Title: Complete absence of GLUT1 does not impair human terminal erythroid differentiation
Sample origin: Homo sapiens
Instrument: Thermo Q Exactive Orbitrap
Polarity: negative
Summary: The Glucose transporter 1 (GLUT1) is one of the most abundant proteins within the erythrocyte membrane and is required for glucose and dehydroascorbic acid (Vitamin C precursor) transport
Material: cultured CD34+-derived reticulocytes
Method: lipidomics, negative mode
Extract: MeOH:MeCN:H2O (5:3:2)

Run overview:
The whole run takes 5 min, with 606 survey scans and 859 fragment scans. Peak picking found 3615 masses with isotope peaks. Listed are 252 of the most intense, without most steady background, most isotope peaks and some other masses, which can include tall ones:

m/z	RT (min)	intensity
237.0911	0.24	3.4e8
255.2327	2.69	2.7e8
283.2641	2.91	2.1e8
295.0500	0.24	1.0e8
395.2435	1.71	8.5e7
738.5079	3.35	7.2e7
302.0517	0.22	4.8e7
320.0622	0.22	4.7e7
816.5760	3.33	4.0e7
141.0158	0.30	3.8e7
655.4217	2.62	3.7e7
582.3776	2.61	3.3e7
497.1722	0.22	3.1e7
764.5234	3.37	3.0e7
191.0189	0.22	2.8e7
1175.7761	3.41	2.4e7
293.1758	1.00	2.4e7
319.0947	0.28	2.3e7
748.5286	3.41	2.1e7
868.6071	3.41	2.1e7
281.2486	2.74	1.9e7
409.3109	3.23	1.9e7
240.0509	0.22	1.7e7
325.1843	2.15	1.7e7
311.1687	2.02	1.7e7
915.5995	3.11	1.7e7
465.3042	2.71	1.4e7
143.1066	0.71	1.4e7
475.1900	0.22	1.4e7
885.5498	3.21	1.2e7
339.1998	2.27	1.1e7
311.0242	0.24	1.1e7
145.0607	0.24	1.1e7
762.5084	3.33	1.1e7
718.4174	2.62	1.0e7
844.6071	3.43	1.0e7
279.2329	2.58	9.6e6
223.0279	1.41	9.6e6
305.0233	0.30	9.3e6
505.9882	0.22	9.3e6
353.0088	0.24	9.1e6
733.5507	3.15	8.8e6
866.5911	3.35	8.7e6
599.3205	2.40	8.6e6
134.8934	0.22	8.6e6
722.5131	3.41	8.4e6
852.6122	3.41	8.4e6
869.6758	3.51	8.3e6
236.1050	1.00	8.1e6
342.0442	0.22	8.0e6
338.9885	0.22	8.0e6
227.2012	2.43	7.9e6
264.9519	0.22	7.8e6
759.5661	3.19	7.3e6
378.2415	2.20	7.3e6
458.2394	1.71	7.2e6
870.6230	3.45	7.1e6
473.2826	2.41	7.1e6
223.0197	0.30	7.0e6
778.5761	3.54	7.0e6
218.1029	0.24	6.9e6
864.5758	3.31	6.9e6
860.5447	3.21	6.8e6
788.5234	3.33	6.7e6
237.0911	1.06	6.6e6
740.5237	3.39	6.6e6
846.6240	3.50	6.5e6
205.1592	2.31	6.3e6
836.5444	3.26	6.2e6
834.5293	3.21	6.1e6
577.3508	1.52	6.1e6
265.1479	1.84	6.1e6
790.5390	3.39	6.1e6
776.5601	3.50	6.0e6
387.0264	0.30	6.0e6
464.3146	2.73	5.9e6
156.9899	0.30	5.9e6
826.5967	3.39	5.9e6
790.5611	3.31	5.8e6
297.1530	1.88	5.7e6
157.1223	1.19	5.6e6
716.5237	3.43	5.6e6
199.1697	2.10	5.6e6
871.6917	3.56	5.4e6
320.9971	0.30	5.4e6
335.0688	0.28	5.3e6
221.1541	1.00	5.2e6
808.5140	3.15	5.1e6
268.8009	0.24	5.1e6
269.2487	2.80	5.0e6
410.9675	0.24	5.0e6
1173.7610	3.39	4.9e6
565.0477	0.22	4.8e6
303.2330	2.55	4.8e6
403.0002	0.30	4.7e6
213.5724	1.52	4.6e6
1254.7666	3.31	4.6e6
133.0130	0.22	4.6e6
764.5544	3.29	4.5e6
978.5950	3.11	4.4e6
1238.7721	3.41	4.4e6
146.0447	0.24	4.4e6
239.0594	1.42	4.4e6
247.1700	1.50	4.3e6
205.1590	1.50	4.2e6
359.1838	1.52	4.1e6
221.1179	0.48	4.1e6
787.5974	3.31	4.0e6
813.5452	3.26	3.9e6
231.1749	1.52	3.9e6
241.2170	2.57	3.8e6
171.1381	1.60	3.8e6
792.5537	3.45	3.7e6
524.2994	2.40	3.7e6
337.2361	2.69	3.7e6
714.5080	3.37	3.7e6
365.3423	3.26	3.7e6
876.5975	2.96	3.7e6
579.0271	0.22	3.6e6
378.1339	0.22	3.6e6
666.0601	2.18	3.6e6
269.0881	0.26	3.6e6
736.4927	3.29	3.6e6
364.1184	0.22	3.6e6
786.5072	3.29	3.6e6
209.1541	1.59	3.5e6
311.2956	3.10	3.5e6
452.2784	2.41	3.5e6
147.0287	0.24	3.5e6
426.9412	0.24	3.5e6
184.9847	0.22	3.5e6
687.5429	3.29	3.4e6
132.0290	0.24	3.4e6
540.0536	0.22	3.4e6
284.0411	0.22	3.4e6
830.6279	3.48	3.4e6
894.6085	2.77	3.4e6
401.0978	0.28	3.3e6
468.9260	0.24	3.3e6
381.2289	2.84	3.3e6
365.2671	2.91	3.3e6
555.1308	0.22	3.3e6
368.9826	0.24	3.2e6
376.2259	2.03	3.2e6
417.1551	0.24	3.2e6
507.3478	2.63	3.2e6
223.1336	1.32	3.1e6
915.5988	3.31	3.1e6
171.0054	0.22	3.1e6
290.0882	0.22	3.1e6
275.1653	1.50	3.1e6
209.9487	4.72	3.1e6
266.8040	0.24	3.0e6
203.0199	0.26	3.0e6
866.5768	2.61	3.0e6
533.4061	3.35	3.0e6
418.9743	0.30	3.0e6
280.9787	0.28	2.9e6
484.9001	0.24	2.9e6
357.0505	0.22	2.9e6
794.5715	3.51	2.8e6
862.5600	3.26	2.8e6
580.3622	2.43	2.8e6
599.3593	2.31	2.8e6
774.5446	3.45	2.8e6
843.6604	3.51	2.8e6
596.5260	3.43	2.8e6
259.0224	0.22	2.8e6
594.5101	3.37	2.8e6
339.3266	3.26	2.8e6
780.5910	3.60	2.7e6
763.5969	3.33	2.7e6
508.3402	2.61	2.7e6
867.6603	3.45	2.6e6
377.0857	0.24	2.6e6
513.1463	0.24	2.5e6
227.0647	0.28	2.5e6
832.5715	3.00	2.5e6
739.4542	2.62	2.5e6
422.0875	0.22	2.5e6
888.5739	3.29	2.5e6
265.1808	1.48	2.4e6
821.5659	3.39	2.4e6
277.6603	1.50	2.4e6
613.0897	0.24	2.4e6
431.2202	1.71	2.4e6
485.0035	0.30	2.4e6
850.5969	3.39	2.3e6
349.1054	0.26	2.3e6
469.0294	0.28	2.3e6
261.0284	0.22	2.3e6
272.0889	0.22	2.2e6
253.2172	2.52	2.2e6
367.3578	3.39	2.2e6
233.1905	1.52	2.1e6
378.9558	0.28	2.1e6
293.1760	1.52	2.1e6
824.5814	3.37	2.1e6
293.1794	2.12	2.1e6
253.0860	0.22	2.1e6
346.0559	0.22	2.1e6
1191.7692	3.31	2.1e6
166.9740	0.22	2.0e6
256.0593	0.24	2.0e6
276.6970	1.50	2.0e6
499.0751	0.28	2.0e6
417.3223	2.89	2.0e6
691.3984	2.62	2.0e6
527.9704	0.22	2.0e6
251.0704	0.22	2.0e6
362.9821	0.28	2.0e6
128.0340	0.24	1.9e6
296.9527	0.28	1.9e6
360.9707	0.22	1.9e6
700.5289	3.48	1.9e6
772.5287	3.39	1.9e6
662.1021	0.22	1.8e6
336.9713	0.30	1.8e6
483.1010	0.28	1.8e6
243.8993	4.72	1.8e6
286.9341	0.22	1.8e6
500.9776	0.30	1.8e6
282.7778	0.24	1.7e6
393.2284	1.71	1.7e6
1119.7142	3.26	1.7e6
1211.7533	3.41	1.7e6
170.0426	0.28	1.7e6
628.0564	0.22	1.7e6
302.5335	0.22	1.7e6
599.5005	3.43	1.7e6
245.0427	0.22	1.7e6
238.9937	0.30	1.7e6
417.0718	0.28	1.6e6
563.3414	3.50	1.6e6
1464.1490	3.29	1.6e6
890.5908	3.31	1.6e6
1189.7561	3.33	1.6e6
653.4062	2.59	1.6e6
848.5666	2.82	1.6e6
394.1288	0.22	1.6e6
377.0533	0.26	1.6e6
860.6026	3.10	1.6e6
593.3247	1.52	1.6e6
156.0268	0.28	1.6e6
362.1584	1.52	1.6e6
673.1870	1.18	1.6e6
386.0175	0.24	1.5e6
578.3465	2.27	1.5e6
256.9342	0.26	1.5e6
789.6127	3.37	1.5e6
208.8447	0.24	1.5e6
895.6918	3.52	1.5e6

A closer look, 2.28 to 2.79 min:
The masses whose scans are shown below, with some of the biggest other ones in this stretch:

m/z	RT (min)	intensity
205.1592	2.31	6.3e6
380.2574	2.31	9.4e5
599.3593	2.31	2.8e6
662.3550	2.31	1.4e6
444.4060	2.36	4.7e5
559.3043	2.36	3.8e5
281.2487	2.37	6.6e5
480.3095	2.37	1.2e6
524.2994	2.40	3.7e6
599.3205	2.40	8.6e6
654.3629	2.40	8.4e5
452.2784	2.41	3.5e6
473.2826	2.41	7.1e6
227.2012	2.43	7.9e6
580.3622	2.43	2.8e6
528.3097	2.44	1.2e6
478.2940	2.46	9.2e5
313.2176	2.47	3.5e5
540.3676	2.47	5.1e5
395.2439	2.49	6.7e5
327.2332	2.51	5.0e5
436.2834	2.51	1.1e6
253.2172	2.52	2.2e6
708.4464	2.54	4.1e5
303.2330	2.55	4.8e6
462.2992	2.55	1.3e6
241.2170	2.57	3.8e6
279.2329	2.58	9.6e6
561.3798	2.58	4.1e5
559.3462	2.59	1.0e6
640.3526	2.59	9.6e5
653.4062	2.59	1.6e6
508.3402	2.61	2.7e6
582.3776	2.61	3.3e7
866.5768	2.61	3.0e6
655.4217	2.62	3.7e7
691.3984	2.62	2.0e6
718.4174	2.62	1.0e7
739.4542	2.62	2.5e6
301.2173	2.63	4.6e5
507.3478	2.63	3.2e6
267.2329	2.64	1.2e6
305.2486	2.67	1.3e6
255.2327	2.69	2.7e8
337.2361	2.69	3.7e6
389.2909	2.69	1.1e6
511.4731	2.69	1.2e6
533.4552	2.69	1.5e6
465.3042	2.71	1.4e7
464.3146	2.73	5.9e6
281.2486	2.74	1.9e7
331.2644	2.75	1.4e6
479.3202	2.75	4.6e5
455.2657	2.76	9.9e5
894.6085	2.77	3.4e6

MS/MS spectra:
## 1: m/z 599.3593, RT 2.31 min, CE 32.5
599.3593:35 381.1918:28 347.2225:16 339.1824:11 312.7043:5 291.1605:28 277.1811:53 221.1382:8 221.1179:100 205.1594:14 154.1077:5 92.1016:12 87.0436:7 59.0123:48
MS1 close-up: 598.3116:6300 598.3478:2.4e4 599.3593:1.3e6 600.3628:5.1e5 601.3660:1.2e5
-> Ion C35H51O8-, likely [M-H]- of C35H52O8; structure open.
Ranked candidates for C35H52O8 [M-H]-:
CC(C)(C)c1cc(CCC(=O)OCC(CO)(CO)COC(=O)CCc2cc(C(C)(C)C)c(O)c(C(C)(C)C)c2)ccc1O (in silico) (0.16)
not listed (0.84)
Peak formulas, by exact mass:
599.3593 = precursor
381.1918 = C20H29O7-
347.2225 = C21H31O4-
277.1811 = C17H25O3-
221.1179 = C13H17O3-
205.1594 = C14H21O-

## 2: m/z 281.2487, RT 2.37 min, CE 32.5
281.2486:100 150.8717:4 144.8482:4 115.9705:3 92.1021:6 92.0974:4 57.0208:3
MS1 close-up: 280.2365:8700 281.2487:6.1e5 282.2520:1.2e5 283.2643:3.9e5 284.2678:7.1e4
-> Tentative composition C18H33O2-.

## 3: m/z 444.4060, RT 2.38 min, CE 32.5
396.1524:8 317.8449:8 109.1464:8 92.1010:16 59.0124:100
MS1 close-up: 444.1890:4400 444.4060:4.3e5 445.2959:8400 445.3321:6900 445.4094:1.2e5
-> Tentative composition C26H54NO4-.

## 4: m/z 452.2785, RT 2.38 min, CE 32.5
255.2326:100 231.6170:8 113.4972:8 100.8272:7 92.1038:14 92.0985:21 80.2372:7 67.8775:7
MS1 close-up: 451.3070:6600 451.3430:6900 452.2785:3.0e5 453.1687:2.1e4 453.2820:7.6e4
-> Tentative composition C21H43NO7P-.
Peak formulas, by exact mass:
255.2326 = C16H31O2-

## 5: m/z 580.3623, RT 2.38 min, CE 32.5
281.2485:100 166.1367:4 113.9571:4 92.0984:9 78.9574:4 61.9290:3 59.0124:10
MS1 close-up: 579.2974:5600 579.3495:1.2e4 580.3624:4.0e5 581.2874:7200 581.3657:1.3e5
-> Tentative composition C28H55NO9P-.
Peak formulas, by exact mass:
281.2485 = C18H33O2-

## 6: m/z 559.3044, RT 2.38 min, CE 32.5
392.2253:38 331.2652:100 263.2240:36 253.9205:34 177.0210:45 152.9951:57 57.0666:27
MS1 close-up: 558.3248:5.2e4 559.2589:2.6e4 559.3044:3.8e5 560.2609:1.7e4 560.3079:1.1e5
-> Tentative composition C28H48O9P-. This scan alone may not settle the call.

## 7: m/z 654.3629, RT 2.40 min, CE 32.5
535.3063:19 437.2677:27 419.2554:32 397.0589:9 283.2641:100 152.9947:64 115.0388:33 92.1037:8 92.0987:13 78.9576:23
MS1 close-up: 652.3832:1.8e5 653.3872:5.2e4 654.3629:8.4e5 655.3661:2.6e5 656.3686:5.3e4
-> A weak lead: PS 23:0, C29H56NO10P, [M+HCOO]-.
Peak formulas, by exact mass:
535.3063 = C29H46NO6P-•
419.2554 = C21H40O6P-
283.2641 = C18H35O2-
152.9947 = C3H6O5P-
115.0388 = C5H7O3-

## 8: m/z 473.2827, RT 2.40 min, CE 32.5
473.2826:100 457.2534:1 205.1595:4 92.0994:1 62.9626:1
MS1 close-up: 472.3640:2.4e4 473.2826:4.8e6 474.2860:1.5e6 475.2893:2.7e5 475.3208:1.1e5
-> Tentative composition C28H42O4P-. This scan alone may not settle the call.
Ranked candidates for C28H43O4P [M-H]-:
CC(C)(C)CC(C)(C)c1ccc(OP(=O)(O)Oc2ccc(C(C)(C)CC(C)(C)C)cc2)cc1 (0.14)
bis(4-octylphenyl) hydrogen phosphate, CCCCCCCCc1ccc(OP(=O)(O)Oc2ccc(CCCCCCCC)cc2)cc1 (0.06)
bis(2,4-ditert-butylphenyl) hydrogen phosphate, CC(C)(C)c1ccc(OP(=O)(O)Oc2ccc(C(C)(C)C)cc2C(C)(C)C)c(C(C)(C)C)c1 (0.05)
bis(2,6-dibutylphenyl) hydrogen phosphate, CCCCc1cccc(CCCC)c1OP(=O)(O)Oc1c(CCCC)cccc1CCCC (0.05)
bis(2,3-dibutylphenyl) hydrogen phosphate, CCCCc1cccc(OP(=O)(O)Oc2cccc(CCCC)c2CCCC)c1CCCC (0.04)
not listed (0.66)
Peak formulas, by exact mass:
473.2826 = precursor
205.1595 = C14H21O-

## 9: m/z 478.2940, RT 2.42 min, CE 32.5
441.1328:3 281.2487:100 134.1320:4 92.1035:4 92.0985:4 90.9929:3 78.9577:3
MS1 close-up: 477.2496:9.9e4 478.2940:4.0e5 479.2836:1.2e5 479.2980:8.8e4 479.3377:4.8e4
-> Tentative composition C23H45NO7P-.
Peak formulas, by exact mass:
281.2487 = C18H33O2-

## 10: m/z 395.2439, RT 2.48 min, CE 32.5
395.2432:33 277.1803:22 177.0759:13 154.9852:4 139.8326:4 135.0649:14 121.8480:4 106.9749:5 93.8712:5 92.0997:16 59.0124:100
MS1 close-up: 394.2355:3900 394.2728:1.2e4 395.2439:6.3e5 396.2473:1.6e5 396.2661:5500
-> Tentative composition C22H35O6-. This scan alone may not settle the call.

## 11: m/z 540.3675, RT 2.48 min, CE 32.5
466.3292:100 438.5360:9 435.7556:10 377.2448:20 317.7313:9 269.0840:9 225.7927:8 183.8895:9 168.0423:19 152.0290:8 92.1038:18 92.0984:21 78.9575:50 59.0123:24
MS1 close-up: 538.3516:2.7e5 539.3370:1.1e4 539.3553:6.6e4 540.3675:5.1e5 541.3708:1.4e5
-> A weak lead: PC O-16:0, C24H52NO6P, [M+CH3COO]-.
Peak formulas, by exact mass:
466.3292 = C23H49NO6P-
377.2448 = C19H38O5P-
168.0423 = C4H11NO4P-

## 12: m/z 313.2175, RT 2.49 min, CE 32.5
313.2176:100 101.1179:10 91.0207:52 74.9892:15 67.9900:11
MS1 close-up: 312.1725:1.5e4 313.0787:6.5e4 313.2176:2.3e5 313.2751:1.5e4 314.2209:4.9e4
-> Tentative composition C21H29O2-.

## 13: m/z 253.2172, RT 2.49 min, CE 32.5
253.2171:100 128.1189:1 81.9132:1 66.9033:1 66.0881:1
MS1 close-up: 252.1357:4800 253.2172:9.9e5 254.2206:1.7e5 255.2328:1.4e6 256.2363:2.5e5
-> Ion formula C16H29O2-; adduct and structure open.

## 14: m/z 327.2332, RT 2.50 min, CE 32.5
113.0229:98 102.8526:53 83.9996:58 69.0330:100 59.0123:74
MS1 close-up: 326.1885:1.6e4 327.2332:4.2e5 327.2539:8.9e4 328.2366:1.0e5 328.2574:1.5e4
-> Tentative composition C22H31O2-. Some main peaks are unassigned, so the spectrum may be mixed.

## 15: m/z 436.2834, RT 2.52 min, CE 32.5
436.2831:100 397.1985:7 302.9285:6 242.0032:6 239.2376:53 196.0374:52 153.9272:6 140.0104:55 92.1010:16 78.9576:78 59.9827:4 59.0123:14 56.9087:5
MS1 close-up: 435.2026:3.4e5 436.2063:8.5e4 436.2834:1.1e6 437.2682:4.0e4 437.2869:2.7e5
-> Ion formula C21H43NO6P-; adduct and structure open. Likely class: Glycerophospholipids. This scan alone may not settle the call.
Peak formulas, by exact mass:
436.2831 = precursor
239.2376 = C16H31O-
196.0374 = C5H11NO5P-
140.0104 = C2H7NO4P-

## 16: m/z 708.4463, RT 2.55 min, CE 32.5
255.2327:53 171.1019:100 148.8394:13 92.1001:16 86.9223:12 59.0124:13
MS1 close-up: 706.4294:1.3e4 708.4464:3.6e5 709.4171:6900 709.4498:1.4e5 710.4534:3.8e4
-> Probably PC 25:1;O, C33H64NO9P, as [M+CH3COO]-.
Peak formulas, by exact mass:
255.2327 = C16H31O2-
171.1019 = C9H15O3-

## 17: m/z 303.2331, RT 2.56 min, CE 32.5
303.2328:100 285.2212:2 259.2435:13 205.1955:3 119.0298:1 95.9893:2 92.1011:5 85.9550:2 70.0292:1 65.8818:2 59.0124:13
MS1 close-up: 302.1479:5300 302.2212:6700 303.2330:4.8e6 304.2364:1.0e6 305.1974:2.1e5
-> Ion formula C20H31O2-; adduct and structure open. This scan alone may not settle the call.

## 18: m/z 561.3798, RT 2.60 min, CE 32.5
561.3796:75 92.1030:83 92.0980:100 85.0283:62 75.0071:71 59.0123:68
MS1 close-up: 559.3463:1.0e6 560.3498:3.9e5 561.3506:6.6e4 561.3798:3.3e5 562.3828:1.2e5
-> Tentative composition C33H53O7-. This scan alone may not settle the call. Some main peaks are unassigned, so the spectrum may be mixed.

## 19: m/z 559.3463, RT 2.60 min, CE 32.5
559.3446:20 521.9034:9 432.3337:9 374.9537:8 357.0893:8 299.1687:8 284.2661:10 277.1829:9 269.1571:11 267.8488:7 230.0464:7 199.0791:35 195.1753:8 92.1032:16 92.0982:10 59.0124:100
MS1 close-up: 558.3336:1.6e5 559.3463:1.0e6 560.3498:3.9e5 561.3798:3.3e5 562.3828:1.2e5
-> Not annotated.

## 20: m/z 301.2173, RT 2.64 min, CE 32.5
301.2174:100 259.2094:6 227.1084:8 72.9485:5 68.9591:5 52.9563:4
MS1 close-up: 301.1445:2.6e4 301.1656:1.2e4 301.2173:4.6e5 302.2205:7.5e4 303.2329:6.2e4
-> Tentative composition C20H29O2-.

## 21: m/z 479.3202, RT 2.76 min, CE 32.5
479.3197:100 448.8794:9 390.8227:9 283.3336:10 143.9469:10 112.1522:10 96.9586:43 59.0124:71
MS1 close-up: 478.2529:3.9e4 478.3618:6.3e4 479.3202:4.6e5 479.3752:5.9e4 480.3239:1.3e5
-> Tentative composition C28H47O4S-.

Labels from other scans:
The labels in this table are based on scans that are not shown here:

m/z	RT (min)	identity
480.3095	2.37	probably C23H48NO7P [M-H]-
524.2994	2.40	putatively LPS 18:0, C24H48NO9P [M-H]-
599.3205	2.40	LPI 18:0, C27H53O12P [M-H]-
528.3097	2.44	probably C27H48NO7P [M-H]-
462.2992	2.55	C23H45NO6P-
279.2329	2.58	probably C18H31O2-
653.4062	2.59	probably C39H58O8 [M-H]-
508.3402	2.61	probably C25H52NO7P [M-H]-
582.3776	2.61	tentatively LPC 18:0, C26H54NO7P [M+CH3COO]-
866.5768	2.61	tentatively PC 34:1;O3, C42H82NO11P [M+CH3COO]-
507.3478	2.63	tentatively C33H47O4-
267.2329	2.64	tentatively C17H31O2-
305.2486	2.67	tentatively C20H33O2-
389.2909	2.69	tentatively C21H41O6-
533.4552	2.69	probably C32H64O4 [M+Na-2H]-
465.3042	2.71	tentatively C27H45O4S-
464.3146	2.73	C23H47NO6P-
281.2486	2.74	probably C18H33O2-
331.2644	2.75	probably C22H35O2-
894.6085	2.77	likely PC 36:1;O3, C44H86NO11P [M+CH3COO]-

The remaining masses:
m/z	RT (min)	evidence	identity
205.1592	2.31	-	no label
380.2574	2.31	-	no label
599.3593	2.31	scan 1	probably C35H52O8 [M-H]-
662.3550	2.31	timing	probably [M+NO3]- of the molecule that gives 599.3593 (C35H52O8)
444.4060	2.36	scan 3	tentatively C26H54NO4-
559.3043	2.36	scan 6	tentatively C28H48O9P-
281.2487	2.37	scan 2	tentatively C18H33O2-
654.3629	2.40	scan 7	tentatively PS 23:0, C29H56NO10P [M+HCOO]-
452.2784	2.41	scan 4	tentatively C21H43NO7P-
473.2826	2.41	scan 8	tentatively C28H42O4P-
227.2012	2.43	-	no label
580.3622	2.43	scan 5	tentatively C28H55NO9P-
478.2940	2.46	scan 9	tentatively C23H45NO7P-
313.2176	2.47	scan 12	tentatively C21H29O2-
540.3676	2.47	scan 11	tentatively PC O-16:0, C24H52NO6P [M+CH3COO]-
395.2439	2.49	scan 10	tentatively C22H35O6-
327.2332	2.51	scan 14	tentatively C22H31O2- (the spectrum may be mixed)
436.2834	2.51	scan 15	probably C21H43NO6P-
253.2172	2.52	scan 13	probably C16H29O2-
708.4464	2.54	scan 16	likely PC 25:1;O, C33H64NO9P [M+CH3COO]-
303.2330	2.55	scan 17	probably C20H31O2-
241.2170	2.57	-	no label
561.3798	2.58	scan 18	tentatively C33H53O7- (the spectrum may be mixed)
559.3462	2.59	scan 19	no label
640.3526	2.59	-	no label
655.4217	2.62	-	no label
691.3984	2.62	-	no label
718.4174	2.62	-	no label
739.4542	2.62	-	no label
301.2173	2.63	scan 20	tentatively C20H29O2-
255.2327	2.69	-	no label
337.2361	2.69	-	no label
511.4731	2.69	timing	probably [M-H]- of the molecule that gives 533.4552 (C32H64O4)
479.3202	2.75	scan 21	tentatively C28H47O4S-
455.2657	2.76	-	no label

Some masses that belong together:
- At 2.31 min, 2 masses probably come from one molecule, C35H52O8: 599.3593 [M-H]- and 662.3550 [M+NO3]-.
- At 2.69 min, 2 masses probably come from one molecule, C32H64O4: 533.4552 [M+Na-2H]- and 511.4731 [M-H]-.